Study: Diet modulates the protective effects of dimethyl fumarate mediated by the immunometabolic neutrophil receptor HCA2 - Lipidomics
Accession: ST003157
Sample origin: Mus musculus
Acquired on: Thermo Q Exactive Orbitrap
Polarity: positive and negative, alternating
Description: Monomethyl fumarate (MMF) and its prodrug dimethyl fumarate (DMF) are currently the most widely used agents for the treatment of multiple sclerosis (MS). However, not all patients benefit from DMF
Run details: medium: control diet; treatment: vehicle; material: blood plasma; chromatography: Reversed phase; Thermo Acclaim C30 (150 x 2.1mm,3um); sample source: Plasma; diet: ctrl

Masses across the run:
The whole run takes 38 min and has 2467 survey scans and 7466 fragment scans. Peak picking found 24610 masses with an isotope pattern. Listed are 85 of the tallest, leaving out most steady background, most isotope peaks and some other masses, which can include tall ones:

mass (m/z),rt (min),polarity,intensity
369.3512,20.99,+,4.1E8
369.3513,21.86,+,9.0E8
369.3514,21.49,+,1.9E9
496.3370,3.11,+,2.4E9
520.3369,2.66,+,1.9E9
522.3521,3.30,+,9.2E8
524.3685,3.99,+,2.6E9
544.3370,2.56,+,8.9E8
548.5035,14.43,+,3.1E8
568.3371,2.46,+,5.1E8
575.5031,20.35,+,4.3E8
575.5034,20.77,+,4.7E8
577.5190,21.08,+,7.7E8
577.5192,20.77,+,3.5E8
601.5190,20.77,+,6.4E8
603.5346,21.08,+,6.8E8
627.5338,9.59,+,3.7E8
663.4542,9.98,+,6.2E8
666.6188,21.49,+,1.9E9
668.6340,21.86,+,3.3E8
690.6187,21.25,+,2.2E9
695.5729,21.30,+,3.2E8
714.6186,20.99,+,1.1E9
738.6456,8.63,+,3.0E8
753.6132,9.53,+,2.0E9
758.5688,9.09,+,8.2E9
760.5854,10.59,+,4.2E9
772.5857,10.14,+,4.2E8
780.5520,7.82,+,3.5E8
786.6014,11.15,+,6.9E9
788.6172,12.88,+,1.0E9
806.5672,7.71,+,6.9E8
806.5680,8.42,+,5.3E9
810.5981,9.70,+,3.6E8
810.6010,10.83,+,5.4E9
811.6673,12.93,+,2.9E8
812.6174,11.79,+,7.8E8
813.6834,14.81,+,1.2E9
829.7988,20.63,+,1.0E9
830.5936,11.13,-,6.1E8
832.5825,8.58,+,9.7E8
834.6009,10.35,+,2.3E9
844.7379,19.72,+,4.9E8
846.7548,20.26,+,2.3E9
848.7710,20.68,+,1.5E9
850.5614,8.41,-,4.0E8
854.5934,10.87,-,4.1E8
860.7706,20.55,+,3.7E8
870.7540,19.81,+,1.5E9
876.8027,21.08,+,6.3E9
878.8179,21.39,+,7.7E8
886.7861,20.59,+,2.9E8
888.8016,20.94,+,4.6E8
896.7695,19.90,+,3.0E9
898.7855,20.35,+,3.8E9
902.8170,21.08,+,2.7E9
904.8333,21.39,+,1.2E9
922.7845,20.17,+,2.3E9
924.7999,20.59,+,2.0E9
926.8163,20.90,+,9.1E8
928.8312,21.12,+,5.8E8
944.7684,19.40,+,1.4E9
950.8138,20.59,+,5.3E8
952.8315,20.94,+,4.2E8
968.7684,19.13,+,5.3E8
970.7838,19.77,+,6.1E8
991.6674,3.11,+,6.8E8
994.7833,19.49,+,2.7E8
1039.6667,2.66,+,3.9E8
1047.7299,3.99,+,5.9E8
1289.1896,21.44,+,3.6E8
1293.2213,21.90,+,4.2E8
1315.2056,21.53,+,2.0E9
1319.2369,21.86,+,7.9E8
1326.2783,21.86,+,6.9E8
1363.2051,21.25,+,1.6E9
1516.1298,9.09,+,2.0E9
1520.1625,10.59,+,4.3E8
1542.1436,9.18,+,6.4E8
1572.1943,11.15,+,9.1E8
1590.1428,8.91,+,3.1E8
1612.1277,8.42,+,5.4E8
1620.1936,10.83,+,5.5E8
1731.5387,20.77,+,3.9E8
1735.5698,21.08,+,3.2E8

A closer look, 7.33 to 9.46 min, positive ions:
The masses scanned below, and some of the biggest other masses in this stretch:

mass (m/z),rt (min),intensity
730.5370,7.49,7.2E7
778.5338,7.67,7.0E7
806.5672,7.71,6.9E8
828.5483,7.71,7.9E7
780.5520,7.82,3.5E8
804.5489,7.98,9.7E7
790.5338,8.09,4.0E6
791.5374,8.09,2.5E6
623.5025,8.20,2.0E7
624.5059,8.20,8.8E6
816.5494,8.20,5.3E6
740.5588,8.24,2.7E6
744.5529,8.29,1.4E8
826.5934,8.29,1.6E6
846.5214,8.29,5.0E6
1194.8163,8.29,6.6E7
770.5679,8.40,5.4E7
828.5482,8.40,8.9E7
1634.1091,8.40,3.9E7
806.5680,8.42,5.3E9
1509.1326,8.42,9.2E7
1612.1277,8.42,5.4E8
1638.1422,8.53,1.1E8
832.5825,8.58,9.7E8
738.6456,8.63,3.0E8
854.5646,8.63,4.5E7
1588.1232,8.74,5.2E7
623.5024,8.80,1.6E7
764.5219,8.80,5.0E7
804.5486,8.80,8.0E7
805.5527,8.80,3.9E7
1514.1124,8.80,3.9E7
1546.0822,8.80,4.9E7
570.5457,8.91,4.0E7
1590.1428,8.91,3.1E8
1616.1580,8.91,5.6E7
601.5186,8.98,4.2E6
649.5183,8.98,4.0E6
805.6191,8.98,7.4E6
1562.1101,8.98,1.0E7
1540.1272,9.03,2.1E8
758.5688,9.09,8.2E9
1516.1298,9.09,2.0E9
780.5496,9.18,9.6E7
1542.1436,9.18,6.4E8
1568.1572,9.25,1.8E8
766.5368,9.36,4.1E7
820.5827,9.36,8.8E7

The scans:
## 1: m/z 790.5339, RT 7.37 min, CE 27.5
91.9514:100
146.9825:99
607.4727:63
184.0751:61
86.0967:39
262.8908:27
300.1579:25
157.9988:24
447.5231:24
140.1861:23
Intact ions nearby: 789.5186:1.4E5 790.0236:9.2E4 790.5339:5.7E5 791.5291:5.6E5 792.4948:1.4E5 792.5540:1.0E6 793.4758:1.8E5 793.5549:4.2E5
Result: The ion is C43H78NNaO8P+. Likely class: Glycerophospholipids.
Peak assignments: 86.0967 C5H12N+; 146.9825 C2H5NaO4P+; 157.9988 C3H6NNaO3P+

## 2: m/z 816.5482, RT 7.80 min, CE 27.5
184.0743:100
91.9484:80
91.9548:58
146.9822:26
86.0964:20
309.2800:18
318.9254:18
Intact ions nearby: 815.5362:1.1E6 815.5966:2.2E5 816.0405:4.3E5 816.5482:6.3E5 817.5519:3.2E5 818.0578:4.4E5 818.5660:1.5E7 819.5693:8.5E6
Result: Ion formula probably C47H79NO8P+.

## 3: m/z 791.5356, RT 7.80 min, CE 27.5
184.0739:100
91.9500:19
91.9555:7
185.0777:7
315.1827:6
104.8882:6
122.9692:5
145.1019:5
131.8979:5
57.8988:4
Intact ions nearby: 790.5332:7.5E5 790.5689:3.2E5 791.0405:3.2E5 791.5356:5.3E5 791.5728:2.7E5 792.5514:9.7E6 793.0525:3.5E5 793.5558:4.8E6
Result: Ion formula probably C43H78NNaO8P+. What was isolated is the M+1 isotope of that ion. The spectrum may be mixed.

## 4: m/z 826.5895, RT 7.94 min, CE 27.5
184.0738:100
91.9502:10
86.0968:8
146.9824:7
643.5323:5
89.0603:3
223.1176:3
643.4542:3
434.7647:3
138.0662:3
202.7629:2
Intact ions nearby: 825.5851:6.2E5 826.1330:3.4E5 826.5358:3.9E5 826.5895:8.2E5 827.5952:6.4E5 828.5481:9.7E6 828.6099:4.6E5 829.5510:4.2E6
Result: A weak lead: PC 38:5;O, C46H82NO9P, [M+H]+. What was isolated is the M+2 isotope of that ion.

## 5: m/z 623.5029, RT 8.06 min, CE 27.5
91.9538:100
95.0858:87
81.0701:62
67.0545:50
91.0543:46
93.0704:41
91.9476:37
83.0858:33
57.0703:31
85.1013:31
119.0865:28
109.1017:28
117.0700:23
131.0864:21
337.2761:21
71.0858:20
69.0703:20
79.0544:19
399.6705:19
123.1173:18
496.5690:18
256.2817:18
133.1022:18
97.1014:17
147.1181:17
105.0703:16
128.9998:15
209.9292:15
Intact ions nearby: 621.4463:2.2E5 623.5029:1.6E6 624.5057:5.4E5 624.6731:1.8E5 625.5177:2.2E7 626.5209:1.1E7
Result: The ion is C41H67O4+. Likely class: Glycerolipids. This scan alone may not settle the call.
Peak assignments: 57.0703 C4H9+; 67.0545 C5H7+; 69.0703 C5H9+; 71.0858 C5H11+; 79.0544 C6H7+; 81.0701 C6H9+; 83.0858 C6H11+; 85.1013 C6H13+; 91.0543 C7H7+; 93.0704 C7H9+; 95.0858 C7H11+; 97.1014 C7H13+; 105.0703 C8H9+; 109.1017 C8H13+; 117.0700 C9H9+; 119.0865 C9H11+; 123.1173 C9H15+; 131.0864 C10H11+; 133.1022 C10H13+; 147.1181 C11H15+; 337.2761 C21H37O3+

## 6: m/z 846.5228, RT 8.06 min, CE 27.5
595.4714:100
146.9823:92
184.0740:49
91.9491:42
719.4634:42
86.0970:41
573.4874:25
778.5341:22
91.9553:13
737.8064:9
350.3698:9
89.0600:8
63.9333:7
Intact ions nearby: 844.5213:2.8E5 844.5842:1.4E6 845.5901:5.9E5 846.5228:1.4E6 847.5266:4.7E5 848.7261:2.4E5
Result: By mass alone: 89.0600 C4H9O2+, 86.0970 C5H12N+. Formula: undetermined. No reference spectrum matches.

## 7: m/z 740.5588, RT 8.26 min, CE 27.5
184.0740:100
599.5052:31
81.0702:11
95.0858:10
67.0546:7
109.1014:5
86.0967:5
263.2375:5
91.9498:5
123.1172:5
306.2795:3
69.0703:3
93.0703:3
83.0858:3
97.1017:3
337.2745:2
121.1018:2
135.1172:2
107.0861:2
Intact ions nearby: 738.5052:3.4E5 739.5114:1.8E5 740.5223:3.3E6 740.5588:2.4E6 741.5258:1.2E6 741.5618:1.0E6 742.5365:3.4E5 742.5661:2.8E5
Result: Ion C42H79NO7P+, likely [M+H]+ of C42H78NO7P; structure open. Likely class: Glycerophospholipids.
Peak assignments: 67.0546 C5H7+; 81.0702 C6H9+; 86.0967 C5H12N+; 95.0858 C7H11+; 109.1014 C8H13+; 123.1172 C9H15+; 184.0740 C5H15NO4P+; 263.2375 C18H31O+; 599.5052 C39H67O4+

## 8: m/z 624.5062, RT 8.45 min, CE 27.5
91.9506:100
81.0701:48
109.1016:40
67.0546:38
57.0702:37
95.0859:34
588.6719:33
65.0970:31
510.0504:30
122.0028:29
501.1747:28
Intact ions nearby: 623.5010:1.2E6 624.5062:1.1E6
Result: The ion is C41H67O4+. What was isolated is the M+1 isotope of that ion.

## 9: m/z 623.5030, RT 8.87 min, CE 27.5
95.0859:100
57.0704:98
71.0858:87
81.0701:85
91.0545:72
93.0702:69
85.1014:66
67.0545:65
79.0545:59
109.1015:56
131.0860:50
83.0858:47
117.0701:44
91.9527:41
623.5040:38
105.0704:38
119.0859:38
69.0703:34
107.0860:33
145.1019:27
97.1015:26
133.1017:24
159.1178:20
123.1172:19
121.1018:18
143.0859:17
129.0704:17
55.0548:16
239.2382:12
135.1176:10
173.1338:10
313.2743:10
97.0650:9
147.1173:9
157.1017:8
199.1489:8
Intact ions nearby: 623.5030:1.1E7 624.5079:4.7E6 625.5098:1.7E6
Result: Ion formula probably C41H67O4+.
Peak assignments: 55.0548 C4H7+; 57.0704 C4H9+; 67.0545 C5H7+; 69.0703 C5H9+; 71.0858 C5H11+; 79.0545 C6H7+; 81.0701 C6H9+; 83.0858 C6H11+; 85.1014 C6H13+; 91.0545 C7H7+; 93.0702 C7H9+; 95.0859 C7H11+; 97.0650 C6H9O+; 97.1015 C7H13+; 105.0704 C8H9+; 107.0860 C8H11+; 109.1015 C8H13+; 117.0701 C9H9+; 119.0859 C9H11+; 121.1018 C9H13+; 123.1172 C9H15+; 129.0704 C10H9+; 131.0860 C10H11+; 133.1017 C10H13+; 135.1176 C10H15+; 143.0859 C11H11+; 145.1019 C11H13+; 147.1173 C11H15+; 157.1017 C12H13+; 159.1178 C12H15+; 173.1338 C13H17+; 199.1489 C15H19+; 239.2382 C16H31O+; 313.2743 C19H37O3+; 623.5040 precursor

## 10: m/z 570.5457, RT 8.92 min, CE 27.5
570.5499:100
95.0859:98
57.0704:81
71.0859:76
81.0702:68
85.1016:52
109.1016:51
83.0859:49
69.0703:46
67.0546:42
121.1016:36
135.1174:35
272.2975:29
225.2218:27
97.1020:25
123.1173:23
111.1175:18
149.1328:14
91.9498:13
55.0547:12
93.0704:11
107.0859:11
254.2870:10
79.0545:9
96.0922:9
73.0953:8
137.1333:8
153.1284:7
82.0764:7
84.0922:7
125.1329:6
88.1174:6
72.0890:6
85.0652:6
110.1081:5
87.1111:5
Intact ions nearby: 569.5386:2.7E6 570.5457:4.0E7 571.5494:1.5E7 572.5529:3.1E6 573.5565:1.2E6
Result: Candidate ion formulas, none certain: C35H72NO4+, score 0.88. Assuming C35H72NO4+: fragments: 272.2975 C17H38NO+, 254.2870 C17H36N+, 225.2218 C15H29O+, 153.1284 C10H17O+, 149.1328 C11H17+, 137.1333 C10H17+, 135.1174 C10H15+, 125.1329 C9H17+, 123.1173 C9H15+, 121.1016 C9H13+, 111.1175 C8H15+, 109.1016 C8H13+, 107.0859 C8H11+, 97.1020 C7H13+, 95.0859 C7H11+, 93.0704 C7H9+, 85.1016 C6H13+, 85.0652 C5H9O+, 83.0859 C6H11+, 81.0702 C6H9+, 79.0545 C6H7+, 71.0859 C5H11+, 69.0703 C5H9+, 67.0546 C5H7+, 57.0704 C4H9+, 55.0547 C4H7+. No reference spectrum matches.

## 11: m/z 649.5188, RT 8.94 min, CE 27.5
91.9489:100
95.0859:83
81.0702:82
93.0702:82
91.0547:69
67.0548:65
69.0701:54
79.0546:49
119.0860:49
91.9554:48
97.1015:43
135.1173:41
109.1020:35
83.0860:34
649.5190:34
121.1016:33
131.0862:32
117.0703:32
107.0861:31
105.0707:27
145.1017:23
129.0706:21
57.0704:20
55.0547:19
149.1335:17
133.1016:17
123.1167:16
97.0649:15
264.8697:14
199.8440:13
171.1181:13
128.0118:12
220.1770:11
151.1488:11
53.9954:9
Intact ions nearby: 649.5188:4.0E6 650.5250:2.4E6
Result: The ion is C43H69O4+. Likely class: Glycerolipids.
Peak assignments: 55.0547 C4H7+; 57.0704 C4H9+; 67.0548 C5H7+; 69.0701 C5H9+; 79.0546 C6H7+; 81.0702 C6H9+; 83.0860 C6H11+; 91.0547 C7H7+; 93.0702 C7H9+; 95.0859 C7H11+; 97.0649 C6H9O+; 97.1015 C7H13+; 105.0707 C8H9+; 107.0861 C8H11+; 109.1020 C8H13+; 117.0703 C9H9+; 119.0860 C9H11+; 121.1016 C9H13+; 123.1167 C9H15+; 128.0118 C5H4O4+•; 129.0706 C10H9+; 131.0862 C10H11+; 133.1016 C10H13+; 135.1173 C10H15+; 145.1017 C11H13+; 149.1335 C11H17+; 151.1488 C11H19+; 171.1181 C13H15+; 649.5190 precursor

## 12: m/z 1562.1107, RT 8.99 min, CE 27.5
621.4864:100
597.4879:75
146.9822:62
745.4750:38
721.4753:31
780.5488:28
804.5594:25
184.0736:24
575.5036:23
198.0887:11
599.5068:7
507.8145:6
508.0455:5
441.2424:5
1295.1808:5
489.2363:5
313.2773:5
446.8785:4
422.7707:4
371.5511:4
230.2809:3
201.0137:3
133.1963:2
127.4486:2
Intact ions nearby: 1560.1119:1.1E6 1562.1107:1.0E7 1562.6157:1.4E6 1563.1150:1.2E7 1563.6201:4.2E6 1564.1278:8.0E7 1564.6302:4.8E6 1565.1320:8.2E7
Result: Ion formula probably C86H160N2NaO16P2+. This ion alone may not settle the call. Some main peaks are unassigned, so the spectrum may be mixed.

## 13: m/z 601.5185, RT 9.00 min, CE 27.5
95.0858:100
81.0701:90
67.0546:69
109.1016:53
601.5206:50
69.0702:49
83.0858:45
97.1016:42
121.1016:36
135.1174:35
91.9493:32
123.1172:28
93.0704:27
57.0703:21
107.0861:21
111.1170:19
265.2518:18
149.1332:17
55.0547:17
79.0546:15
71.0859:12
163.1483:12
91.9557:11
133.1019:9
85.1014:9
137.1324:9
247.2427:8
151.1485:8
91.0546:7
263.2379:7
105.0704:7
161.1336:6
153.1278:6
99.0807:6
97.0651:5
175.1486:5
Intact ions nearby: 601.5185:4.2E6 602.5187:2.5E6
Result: Ion C39H69O4+, likely [M+H-H2O]+ of C39H70O5; structure open. Likely class: Glycerolipids.
Peak assignments: 55.0547 C4H7+; 57.0703 C4H9+; 67.0546 C5H7+; 69.0702 C5H9+; 71.0859 C5H11+; 79.0546 C6H7+; 81.0701 C6H9+; 83.0858 C6H11+; 85.1014 C6H13+; 91.0546 C7H7+; 93.0704 C7H9+; 95.0858 C7H11+; 97.0651 C6H9O+; 97.1016 C7H13+; 99.0807 C6H11O+; 105.0704 C8H9+; 107.0861 C8H11+; 109.1016 C8H13+; 111.1170 C8H15+; 121.1016 C9H13+; 123.1172 C9H15+; 133.1019 C10H13+; 135.1174 C10H15+; 137.1324 C10H17+; 149.1332 C11H17+; 151.1485 C11H19+; 153.1278 C10H17O+; 161.1336 C12H17+; 163.1483 C12H19+; 175.1486 C13H19+; 247.2427 C18H31+; 263.2379 C18H31O+; 265.2518 C18H33O+; 601.5206 precursor

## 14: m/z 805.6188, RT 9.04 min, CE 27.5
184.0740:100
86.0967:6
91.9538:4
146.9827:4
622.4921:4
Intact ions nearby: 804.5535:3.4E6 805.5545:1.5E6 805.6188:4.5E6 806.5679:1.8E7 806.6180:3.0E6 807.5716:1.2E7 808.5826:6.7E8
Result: Ion formula probably C45H87N2NaO6P+. This spectrum alone may not be enough to confirm it.
Peak assignments: 86.0967 C5H12N+; 146.9827 C2H5NaO4P+

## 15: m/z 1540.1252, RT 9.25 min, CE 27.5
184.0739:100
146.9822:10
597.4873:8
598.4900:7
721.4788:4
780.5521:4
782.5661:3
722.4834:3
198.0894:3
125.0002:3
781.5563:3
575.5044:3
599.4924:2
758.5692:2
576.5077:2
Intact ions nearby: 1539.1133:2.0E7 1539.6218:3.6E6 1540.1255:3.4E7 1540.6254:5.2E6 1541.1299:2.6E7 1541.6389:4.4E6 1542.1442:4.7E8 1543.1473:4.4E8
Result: Ion formula probably C86H161N2O16P2+.
Peak assignments: 184.0739 C5H15NO4P+

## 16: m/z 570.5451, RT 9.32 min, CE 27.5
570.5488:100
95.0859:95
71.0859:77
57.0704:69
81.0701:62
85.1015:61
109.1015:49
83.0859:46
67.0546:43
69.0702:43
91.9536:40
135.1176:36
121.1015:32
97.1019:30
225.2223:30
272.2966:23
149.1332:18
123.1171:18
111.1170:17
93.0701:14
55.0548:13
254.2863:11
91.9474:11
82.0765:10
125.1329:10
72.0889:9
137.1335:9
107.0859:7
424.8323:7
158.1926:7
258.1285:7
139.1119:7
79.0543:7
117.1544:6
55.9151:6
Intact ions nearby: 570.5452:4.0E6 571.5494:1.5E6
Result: Candidate ion formulas, none certain: C35H72NO4+, score 0.85. Assuming C35H72NO4+: fragment formulas: 272.2966 C17H38NO+, 254.2863 C17H36N+, 225.2223 C15H29O+, 149.1332 C11H17+, 139.1119 C9H15O+, 137.1335 C10H17+, 135.1176 C10H15+, 125.1329 C9H17+, 123.1171 C9H15+, 121.1015 C9H13+, 111.1170 C8H15+, 109.1015 C8H13+, 107.0859 C8H11+, 97.1019 C7H13+, 95.0859 C7H11+, 93.0701 C7H9+, 85.1015 C6H13+, 83.0859 C6H11+, 81.0701 C6H9+, 79.0543 C6H7+, 71.0859 C5H11+, 69.0702 C5H9+, 67.0546 C5H7+, 57.0704 C4H9+, 55.0548 C4H7+. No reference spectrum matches.

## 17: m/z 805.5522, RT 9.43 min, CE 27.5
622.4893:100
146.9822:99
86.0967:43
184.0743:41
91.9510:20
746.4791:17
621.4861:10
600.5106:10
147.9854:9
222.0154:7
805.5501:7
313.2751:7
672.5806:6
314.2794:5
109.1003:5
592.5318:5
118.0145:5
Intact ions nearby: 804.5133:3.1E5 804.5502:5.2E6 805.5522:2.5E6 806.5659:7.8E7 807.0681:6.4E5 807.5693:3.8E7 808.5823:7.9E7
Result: A weak lead: PC 36:4, C44H80NO8P, [M+Na]+. What was isolated is the M+1 isotope of that ion.

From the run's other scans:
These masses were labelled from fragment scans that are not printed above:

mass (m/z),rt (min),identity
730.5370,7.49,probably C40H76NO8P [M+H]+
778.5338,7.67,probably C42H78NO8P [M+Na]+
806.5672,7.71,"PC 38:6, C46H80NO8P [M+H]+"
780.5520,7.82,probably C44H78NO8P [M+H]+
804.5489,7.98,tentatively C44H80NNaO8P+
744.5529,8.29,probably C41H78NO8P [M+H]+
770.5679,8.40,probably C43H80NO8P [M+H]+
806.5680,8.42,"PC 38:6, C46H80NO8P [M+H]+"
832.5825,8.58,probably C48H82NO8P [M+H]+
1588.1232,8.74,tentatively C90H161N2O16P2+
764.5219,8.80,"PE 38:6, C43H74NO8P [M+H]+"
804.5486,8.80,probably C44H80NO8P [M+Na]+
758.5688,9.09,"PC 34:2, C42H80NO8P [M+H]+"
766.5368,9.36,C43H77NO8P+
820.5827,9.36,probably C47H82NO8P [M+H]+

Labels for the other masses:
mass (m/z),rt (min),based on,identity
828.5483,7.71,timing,probably [M+Na]+ of the molecule that gives 806.5672 (PC 38:6)
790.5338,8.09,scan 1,C43H78NNaO8P+
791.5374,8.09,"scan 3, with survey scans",probably an isotope peak of 790.5338
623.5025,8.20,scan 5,probably C41H67O4+
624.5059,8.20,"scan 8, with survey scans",probably an isotope peak of 623.5025
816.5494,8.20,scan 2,tentatively C47H79NO8P+
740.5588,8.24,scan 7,probably C42H78NO7P [M+H]+
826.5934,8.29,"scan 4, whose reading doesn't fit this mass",unlabelled
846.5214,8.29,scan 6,unlabelled
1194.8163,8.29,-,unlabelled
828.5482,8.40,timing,probably [M+Na]+ of the molecule that gives 806.5680 (PC 38:6)
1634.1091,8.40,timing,probably [2M+Na]+ of the molecule that gives 806.5680 (PC 38:6)
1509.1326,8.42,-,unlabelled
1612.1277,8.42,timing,probably [2M+H]+ of the molecule that gives 806.5680 (PC 38:6)
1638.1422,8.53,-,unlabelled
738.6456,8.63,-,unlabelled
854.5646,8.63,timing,probably [M+Na]+ of the molecule that gives 832.5825 (C48H82NO8P)
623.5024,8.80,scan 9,tentatively C41H67O4+
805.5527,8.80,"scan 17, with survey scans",probably an isotope peak of 804.5486
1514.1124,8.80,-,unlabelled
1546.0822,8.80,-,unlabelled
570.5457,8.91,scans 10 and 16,unlabelled
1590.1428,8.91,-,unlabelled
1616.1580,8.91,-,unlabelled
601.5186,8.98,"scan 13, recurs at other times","probably C39H70O5 [M+H-H2O]+ (perhaps background, or a peak's tail)"
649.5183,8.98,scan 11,C43H69O4+
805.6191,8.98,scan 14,tentatively C45H87N2NaO6P+
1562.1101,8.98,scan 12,tentatively C86H160N2NaO16P2+ (the spectrum may be mixed)
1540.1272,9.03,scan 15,tentatively C86H161N2O16P2+
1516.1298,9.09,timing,probably [2M+H]+ of the molecule that gives 758.5688 (PC 34:2)
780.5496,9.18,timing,probably [M+Na]+ of the molecule that gives 758.5688 (PC 34:2)
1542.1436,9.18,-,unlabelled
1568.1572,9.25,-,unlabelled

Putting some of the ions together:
- At 7.71 min, 2 masses probably come from one molecule, PC 38:6 (C46H80NO8P): 806.5672 [M+H]+ and 828.5483 [M+Na]+.
- At 8.42 min, 4 masses probably come from one molecule, PC 38:6 (C46H80NO8P): 806.5680 [M+H]+, 828.5482 [M+Na]+, 1612.1277 [2M+H]+ and 1634.1091 [2M+Na]+.
- At 8.58 min, 2 masses probably come from one molecule, C48H82NO8P: 832.5825 [M+H]+ and 854.5646 [M+Na]+.
- At 9.09 min, 3 masses probably come from one molecule, PC 34:2 (C42H80NO8P): 758.5688 [M+H]+, 780.5496 [M+Na]+ and 1516.1298 [2M+H]+.